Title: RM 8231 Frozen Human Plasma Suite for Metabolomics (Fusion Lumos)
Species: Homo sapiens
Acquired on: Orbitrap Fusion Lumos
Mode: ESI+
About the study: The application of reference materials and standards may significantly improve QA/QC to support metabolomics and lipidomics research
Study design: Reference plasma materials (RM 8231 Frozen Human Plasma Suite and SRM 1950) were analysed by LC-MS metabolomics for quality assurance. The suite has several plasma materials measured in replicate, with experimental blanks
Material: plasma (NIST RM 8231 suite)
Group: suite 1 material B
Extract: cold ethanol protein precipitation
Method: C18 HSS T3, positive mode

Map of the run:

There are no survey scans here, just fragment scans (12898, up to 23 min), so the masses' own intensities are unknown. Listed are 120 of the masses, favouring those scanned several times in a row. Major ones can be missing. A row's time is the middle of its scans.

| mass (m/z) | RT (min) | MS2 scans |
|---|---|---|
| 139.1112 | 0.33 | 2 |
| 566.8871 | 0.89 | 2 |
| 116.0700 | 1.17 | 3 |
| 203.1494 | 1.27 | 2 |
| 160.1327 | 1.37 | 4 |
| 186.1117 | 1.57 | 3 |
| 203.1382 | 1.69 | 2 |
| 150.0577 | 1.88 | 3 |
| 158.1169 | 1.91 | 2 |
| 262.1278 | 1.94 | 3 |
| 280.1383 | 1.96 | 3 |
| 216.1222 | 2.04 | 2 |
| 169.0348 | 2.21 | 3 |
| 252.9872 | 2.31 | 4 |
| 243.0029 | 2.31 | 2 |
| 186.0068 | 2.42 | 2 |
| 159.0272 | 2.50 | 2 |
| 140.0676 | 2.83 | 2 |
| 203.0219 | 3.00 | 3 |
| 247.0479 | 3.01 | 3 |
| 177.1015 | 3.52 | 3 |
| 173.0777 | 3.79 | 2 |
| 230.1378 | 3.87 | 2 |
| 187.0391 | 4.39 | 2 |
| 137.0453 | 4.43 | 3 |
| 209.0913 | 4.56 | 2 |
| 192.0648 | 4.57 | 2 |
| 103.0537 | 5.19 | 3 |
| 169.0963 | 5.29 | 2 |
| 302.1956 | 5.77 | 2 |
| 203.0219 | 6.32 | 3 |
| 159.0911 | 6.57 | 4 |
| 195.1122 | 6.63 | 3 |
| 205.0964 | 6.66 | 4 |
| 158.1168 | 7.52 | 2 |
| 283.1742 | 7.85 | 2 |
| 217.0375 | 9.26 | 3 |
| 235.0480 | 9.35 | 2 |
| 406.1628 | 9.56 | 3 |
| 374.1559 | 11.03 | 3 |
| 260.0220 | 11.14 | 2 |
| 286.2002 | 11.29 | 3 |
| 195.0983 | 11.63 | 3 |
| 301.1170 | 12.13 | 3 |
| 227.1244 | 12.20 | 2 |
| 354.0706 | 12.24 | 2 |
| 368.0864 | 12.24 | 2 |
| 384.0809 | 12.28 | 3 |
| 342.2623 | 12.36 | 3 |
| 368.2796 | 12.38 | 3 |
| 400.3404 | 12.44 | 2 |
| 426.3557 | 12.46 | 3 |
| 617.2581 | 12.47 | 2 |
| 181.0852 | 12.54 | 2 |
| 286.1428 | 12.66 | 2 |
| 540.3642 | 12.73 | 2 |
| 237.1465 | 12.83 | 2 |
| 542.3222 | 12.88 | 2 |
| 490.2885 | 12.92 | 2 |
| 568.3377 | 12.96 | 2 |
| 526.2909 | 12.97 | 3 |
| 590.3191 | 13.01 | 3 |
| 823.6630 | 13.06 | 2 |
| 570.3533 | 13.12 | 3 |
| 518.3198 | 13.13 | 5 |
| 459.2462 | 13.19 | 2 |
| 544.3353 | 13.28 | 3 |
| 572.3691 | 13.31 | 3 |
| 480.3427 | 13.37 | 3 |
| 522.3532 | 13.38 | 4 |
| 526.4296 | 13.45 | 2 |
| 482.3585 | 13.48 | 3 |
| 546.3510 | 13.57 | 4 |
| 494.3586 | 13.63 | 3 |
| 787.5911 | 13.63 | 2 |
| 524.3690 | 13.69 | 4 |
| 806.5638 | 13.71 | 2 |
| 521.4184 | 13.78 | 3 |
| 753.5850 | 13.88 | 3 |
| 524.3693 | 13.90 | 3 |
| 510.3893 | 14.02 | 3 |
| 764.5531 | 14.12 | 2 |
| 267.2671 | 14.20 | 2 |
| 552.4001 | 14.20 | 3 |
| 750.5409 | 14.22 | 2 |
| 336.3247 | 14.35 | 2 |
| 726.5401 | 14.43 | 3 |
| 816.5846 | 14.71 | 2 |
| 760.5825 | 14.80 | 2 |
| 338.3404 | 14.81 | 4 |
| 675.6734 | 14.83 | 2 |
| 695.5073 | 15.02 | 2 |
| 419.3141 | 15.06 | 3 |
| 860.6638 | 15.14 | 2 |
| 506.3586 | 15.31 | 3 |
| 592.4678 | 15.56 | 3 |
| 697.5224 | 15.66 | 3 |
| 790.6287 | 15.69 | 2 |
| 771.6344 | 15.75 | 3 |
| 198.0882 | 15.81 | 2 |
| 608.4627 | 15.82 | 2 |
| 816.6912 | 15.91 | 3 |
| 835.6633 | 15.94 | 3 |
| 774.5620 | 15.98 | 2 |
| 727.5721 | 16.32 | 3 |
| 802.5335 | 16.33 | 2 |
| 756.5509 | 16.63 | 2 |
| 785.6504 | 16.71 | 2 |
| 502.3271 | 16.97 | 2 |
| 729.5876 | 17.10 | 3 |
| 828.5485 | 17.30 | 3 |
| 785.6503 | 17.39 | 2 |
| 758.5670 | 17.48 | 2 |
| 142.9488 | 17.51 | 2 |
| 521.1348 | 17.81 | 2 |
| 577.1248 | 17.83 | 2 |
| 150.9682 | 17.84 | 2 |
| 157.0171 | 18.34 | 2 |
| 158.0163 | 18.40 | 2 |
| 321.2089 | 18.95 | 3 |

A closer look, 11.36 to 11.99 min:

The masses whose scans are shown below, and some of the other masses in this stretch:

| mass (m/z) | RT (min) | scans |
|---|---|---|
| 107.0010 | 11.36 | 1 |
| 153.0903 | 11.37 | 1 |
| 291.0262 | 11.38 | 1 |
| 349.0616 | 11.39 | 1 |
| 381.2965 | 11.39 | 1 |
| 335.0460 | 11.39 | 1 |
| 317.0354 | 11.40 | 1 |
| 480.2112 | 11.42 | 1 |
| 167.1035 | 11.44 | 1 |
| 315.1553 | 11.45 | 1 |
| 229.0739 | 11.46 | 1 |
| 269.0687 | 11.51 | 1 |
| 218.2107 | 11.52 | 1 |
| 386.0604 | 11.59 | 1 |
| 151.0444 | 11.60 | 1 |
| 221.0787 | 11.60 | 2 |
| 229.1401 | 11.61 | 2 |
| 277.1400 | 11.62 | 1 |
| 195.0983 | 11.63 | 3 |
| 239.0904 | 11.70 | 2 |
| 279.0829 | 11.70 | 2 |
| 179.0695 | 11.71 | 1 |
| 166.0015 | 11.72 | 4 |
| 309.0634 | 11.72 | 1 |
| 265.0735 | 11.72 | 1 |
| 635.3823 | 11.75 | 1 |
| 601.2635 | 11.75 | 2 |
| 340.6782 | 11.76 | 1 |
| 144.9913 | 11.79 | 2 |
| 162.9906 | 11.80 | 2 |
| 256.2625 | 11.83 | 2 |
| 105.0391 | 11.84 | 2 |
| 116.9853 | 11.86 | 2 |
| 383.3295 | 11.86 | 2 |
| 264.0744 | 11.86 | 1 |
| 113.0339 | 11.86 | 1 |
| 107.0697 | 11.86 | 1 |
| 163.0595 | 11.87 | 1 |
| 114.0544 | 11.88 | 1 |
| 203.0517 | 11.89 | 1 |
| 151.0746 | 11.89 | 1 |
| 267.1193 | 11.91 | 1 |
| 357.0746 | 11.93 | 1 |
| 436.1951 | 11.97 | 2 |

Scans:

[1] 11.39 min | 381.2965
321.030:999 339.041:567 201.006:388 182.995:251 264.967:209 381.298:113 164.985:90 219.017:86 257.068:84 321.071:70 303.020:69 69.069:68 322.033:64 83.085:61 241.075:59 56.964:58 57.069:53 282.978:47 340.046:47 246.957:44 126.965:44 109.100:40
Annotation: The ion is C21H42NaO4+. This ion alone may not settle the call. Much of the strong signal is not assigned to this ion.

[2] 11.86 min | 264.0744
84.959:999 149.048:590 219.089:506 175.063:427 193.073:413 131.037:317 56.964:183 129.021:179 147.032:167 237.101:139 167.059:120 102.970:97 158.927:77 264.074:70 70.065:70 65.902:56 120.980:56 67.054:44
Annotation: Probably not a sample metabolite as such: calcium adduct ion, CaC8H18NO6+. Estimated probability 0.67.

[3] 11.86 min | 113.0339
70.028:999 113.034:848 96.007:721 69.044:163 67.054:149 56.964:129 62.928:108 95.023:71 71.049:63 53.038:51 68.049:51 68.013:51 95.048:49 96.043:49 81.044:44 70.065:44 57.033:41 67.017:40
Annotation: Tentatively Uracil, O=c1cc[nH]c(=O)[nH]1 (C4H4N2O2, [M+H]+). Estimated probability 0.60. Class: Diazines.
Candidates for C4H4N2O2 [M+H]+, with the chance of each: Uracil, O=c1cc[nH]c(=O)[nH]1, p=0.60 | other, p=0.40
Assigned peaks: 113.034 C4H5N2O2+ precursor | 96.007 C4H2NO2+ (loss of NH3) | 95.023 C4H3N2O+ (loss of H2O) | 70.028 C3H4NO+ (loss of HNCO) | 69.044 C3H5N2+ (loss of CO2) | 68.013 C3H2NO+ (loss of CH3NO) | 57.033 C3H5O+ (loss of CN2O)

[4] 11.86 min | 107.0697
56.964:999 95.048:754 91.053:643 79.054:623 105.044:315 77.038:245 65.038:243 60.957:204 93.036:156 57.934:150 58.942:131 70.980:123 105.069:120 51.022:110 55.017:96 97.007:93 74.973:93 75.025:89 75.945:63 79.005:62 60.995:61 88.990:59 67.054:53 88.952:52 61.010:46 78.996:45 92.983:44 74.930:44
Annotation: Tentative composition C4H11O3+. This spectrum alone may not be enough to confirm it. Much of the strong signal is not assigned to this ion.

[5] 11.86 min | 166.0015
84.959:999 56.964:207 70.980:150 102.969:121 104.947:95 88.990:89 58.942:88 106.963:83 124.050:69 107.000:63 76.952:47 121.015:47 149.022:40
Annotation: Likely inorganic or metal-containing ion. Estimated probability 0.80.

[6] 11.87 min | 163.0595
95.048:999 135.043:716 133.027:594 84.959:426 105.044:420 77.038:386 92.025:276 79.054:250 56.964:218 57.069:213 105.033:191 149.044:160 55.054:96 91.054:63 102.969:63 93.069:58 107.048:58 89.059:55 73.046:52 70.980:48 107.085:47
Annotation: Tentative composition C6H11O5+.

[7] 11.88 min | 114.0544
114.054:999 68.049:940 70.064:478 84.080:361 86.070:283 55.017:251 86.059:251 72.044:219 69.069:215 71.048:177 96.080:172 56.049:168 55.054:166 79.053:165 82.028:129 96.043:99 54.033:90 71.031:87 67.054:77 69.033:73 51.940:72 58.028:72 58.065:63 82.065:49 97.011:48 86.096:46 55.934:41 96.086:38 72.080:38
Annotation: C5H8NO2+; most likely C5H7NO2 as [M+H]+. No structure assigned. Estimated probability 0.86.
Assigned peaks: 114.054 C5H8NO2+ precursor | 96.043 C5H6NO+ (loss of H2O) | 86.059 C4H8NO+ (loss of CO) | 82.028 C4H4NO+ (loss of CH4O) | 72.044 C3H6NO+ (loss of C2H2O) | 71.048 C4H7O+ (loss of HNCO) | 70.064 C4H8N+ (loss of CO2) | 69.033 C4H5O+ (loss of CH3NO) | 68.049 C4H6N+ (loss of CH2O2) | 58.065 C3H8N+ (loss of C2O2) | 58.028 C2H4NO+ (loss of C3H4O) | 56.049 C3H6N+ (loss of C2H2O2) | 55.054 C4H7+ (loss of CHNO2) | 55.017 C3H3O+ (loss of C2H5NO) | 54.033 C3H4N+ (loss of C2H4O2)

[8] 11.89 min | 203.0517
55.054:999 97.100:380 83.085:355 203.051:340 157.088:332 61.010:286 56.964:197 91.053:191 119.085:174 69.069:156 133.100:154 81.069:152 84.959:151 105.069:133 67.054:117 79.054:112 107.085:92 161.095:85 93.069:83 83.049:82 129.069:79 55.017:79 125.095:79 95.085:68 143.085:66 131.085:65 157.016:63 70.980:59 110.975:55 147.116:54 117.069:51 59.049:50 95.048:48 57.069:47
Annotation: Tentative composition C6H12NaO6+.

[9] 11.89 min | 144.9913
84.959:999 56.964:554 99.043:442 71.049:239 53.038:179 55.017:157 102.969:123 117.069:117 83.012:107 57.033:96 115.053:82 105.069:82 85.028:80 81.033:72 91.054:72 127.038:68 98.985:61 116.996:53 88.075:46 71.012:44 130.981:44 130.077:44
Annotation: Low-mass fragments fit 83.012 C4H3O2+.

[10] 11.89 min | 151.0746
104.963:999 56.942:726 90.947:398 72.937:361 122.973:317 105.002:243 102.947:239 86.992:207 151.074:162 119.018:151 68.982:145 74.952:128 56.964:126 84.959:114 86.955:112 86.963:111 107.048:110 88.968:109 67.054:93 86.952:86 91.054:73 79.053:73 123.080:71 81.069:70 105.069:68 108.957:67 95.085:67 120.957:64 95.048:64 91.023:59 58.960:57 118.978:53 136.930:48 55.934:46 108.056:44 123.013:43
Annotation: Tentative composition C9H11O2+. This spectrum alone may not be enough to confirm it. Much of the strong signal is not assigned to this ion.

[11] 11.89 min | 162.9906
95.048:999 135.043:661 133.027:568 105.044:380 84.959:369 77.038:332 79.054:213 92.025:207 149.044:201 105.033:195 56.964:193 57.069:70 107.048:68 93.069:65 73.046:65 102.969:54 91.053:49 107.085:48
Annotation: Probably not a sample metabolite as such: calcium adduct ion, CaC3H7O5+. Estimated probability 0.51.

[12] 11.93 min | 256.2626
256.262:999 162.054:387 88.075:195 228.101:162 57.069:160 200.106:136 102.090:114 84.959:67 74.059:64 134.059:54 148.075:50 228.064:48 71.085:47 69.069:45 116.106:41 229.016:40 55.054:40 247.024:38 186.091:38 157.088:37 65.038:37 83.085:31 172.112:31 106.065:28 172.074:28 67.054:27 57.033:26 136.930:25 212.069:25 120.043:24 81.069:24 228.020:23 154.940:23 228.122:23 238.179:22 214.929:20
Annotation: The ion is C16H34NO+.

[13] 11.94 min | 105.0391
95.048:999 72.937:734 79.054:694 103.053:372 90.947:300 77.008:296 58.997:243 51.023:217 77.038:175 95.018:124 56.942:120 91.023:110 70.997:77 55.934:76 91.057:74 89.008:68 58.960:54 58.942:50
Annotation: Losses from the precursor: C2H4 to 77.008, C2H6O to 58.997.

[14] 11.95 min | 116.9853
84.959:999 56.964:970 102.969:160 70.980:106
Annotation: Likely inorganic or metal-containing ion. Estimated probability 0.80.

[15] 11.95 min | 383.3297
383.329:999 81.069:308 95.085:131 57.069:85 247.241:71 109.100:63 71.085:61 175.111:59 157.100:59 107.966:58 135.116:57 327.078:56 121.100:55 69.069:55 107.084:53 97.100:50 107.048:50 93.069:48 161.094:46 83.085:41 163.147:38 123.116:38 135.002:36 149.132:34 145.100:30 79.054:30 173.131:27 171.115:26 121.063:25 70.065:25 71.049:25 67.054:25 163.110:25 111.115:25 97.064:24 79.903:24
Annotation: [M+H]+ of C27H42O; a weak lead is 3,5-cholestadien-7-one, CC(C)CCCC(C)C1CCC2C3C(=O)C=C4C=CCCC4(C)C3CCC12C or something close to it. Estimated probability 0.51. Class: Steroids and steroid derivatives.
Candidates for C27H42O [M+H]+, with the chance of each: 3,5-cholestadien-7-one, CC(C)CCCC(C)C1CCC2C3C(=O)C=C4C=CCCC4(C)C3CCC12C, p=0.41 | CC(C)CCCC(C)C1CCC2C3=CC=C4CC(=O)CCC4(C)C3CCC21C, p=0.20 | CC(C)CCCC(C)C1CCC2C3=CC(=O)C4CC=CCC4(C)C3CCC21C, p=0.06 | other, p=0.33
Assigned peaks: 383.329 C27H43O+ precursor | 247.241 C18H31+ | 175.111 C12H15O+ | 173.131 C13H17+ | 171.115 C13H15+ | 163.147 C12H19+ | 163.110 C11H15O+ | 161.094 C11H13O+ | 157.100 C12H13+ | 149.132 C11H17+ | 145.100 C11H13+ | 135.116 C10H15+ | 123.116 C9H15+ | 121.100 C9H13+ | 121.063 C8H9O+ | 109.100 C8H13+ | 107.084 C8H11+ | 107.048 C7H7O+ | 97.100 C7H13+ | 97.064 C6H9O+ | 95.085 C7H11+ | 93.069 C7H9+ | 83.085 C6H11+ | 81.069 C6H9+ | 79.054 C6H7+ | 71.085 C5H11+ | 71.049 C4H7O+ | 69.069 C5H9+ | 67.054 C5H7+ | 57.069 C4H9+

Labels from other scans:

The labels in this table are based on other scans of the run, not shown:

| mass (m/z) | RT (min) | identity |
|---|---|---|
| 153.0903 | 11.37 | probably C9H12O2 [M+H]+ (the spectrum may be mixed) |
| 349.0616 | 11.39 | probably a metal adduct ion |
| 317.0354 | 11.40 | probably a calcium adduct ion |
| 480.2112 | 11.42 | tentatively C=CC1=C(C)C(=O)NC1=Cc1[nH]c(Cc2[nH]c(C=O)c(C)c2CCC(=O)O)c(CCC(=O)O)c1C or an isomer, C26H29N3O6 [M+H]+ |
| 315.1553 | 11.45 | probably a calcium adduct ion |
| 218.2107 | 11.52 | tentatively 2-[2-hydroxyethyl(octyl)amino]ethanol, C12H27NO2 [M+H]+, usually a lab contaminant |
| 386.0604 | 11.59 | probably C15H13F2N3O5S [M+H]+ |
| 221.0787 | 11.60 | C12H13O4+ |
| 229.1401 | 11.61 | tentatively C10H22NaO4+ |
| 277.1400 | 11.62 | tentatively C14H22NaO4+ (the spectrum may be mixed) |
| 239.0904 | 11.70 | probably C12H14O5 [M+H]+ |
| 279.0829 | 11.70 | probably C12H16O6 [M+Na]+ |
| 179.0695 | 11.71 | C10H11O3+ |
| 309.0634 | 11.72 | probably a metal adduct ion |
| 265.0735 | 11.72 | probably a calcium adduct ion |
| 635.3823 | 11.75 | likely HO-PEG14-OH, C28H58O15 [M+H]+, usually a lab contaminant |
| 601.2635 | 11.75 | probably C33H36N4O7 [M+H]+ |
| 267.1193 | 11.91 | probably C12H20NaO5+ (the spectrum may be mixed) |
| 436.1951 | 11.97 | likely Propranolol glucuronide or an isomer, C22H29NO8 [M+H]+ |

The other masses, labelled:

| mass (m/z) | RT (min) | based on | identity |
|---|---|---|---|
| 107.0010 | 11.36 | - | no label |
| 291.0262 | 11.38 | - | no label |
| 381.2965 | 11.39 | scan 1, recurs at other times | probably C21H42NaO4+ (the spectrum may be mixed) (perhaps background, or a peak's tail) |
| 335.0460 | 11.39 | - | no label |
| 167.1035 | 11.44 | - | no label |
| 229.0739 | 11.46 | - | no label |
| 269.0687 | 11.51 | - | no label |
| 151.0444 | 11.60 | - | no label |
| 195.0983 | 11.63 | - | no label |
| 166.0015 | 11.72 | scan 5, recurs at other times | probably an inorganic or metal-containing ion (perhaps background, or a peak's tail) |
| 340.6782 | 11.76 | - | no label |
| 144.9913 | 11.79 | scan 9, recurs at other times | no label (perhaps background, or a peak's tail) |
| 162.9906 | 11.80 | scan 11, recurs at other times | probably a calcium adduct ion (perhaps background, or a peak's tail) |
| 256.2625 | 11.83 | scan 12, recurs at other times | probably C16H34NO+ (perhaps background, or a peak's tail) |
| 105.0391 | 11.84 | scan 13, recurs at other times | no label (perhaps background, or a peak's tail) |
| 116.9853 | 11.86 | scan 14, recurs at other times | probably an inorganic or metal-containing ion (perhaps background, or a peak's tail) |
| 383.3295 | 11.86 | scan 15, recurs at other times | tentatively 3,5-cholestadien-7-one or an isomer, C27H42O [M+H]+ (perhaps background, or a peak's tail) |
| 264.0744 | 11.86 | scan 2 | probably a calcium adduct ion |
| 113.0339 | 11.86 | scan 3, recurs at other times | tentatively Uracil, C4H4N2O2 [M+H]+ (perhaps background, or a peak's tail) |
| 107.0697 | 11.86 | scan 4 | tentatively C4H11O3+ (the spectrum may be mixed) |
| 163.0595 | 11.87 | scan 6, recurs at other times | tentatively C6H11O5+ (perhaps background, or a peak's tail) |
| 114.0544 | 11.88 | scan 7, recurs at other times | probably C5H7NO2 [M+H]+ (perhaps background, or a peak's tail) |
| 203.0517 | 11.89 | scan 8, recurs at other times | tentatively C6H12NaO6+ (perhaps background, or a peak's tail) |
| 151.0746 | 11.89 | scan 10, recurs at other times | tentatively C9H11O2+ (the spectrum may be mixed) (perhaps background, or a peak's tail) |
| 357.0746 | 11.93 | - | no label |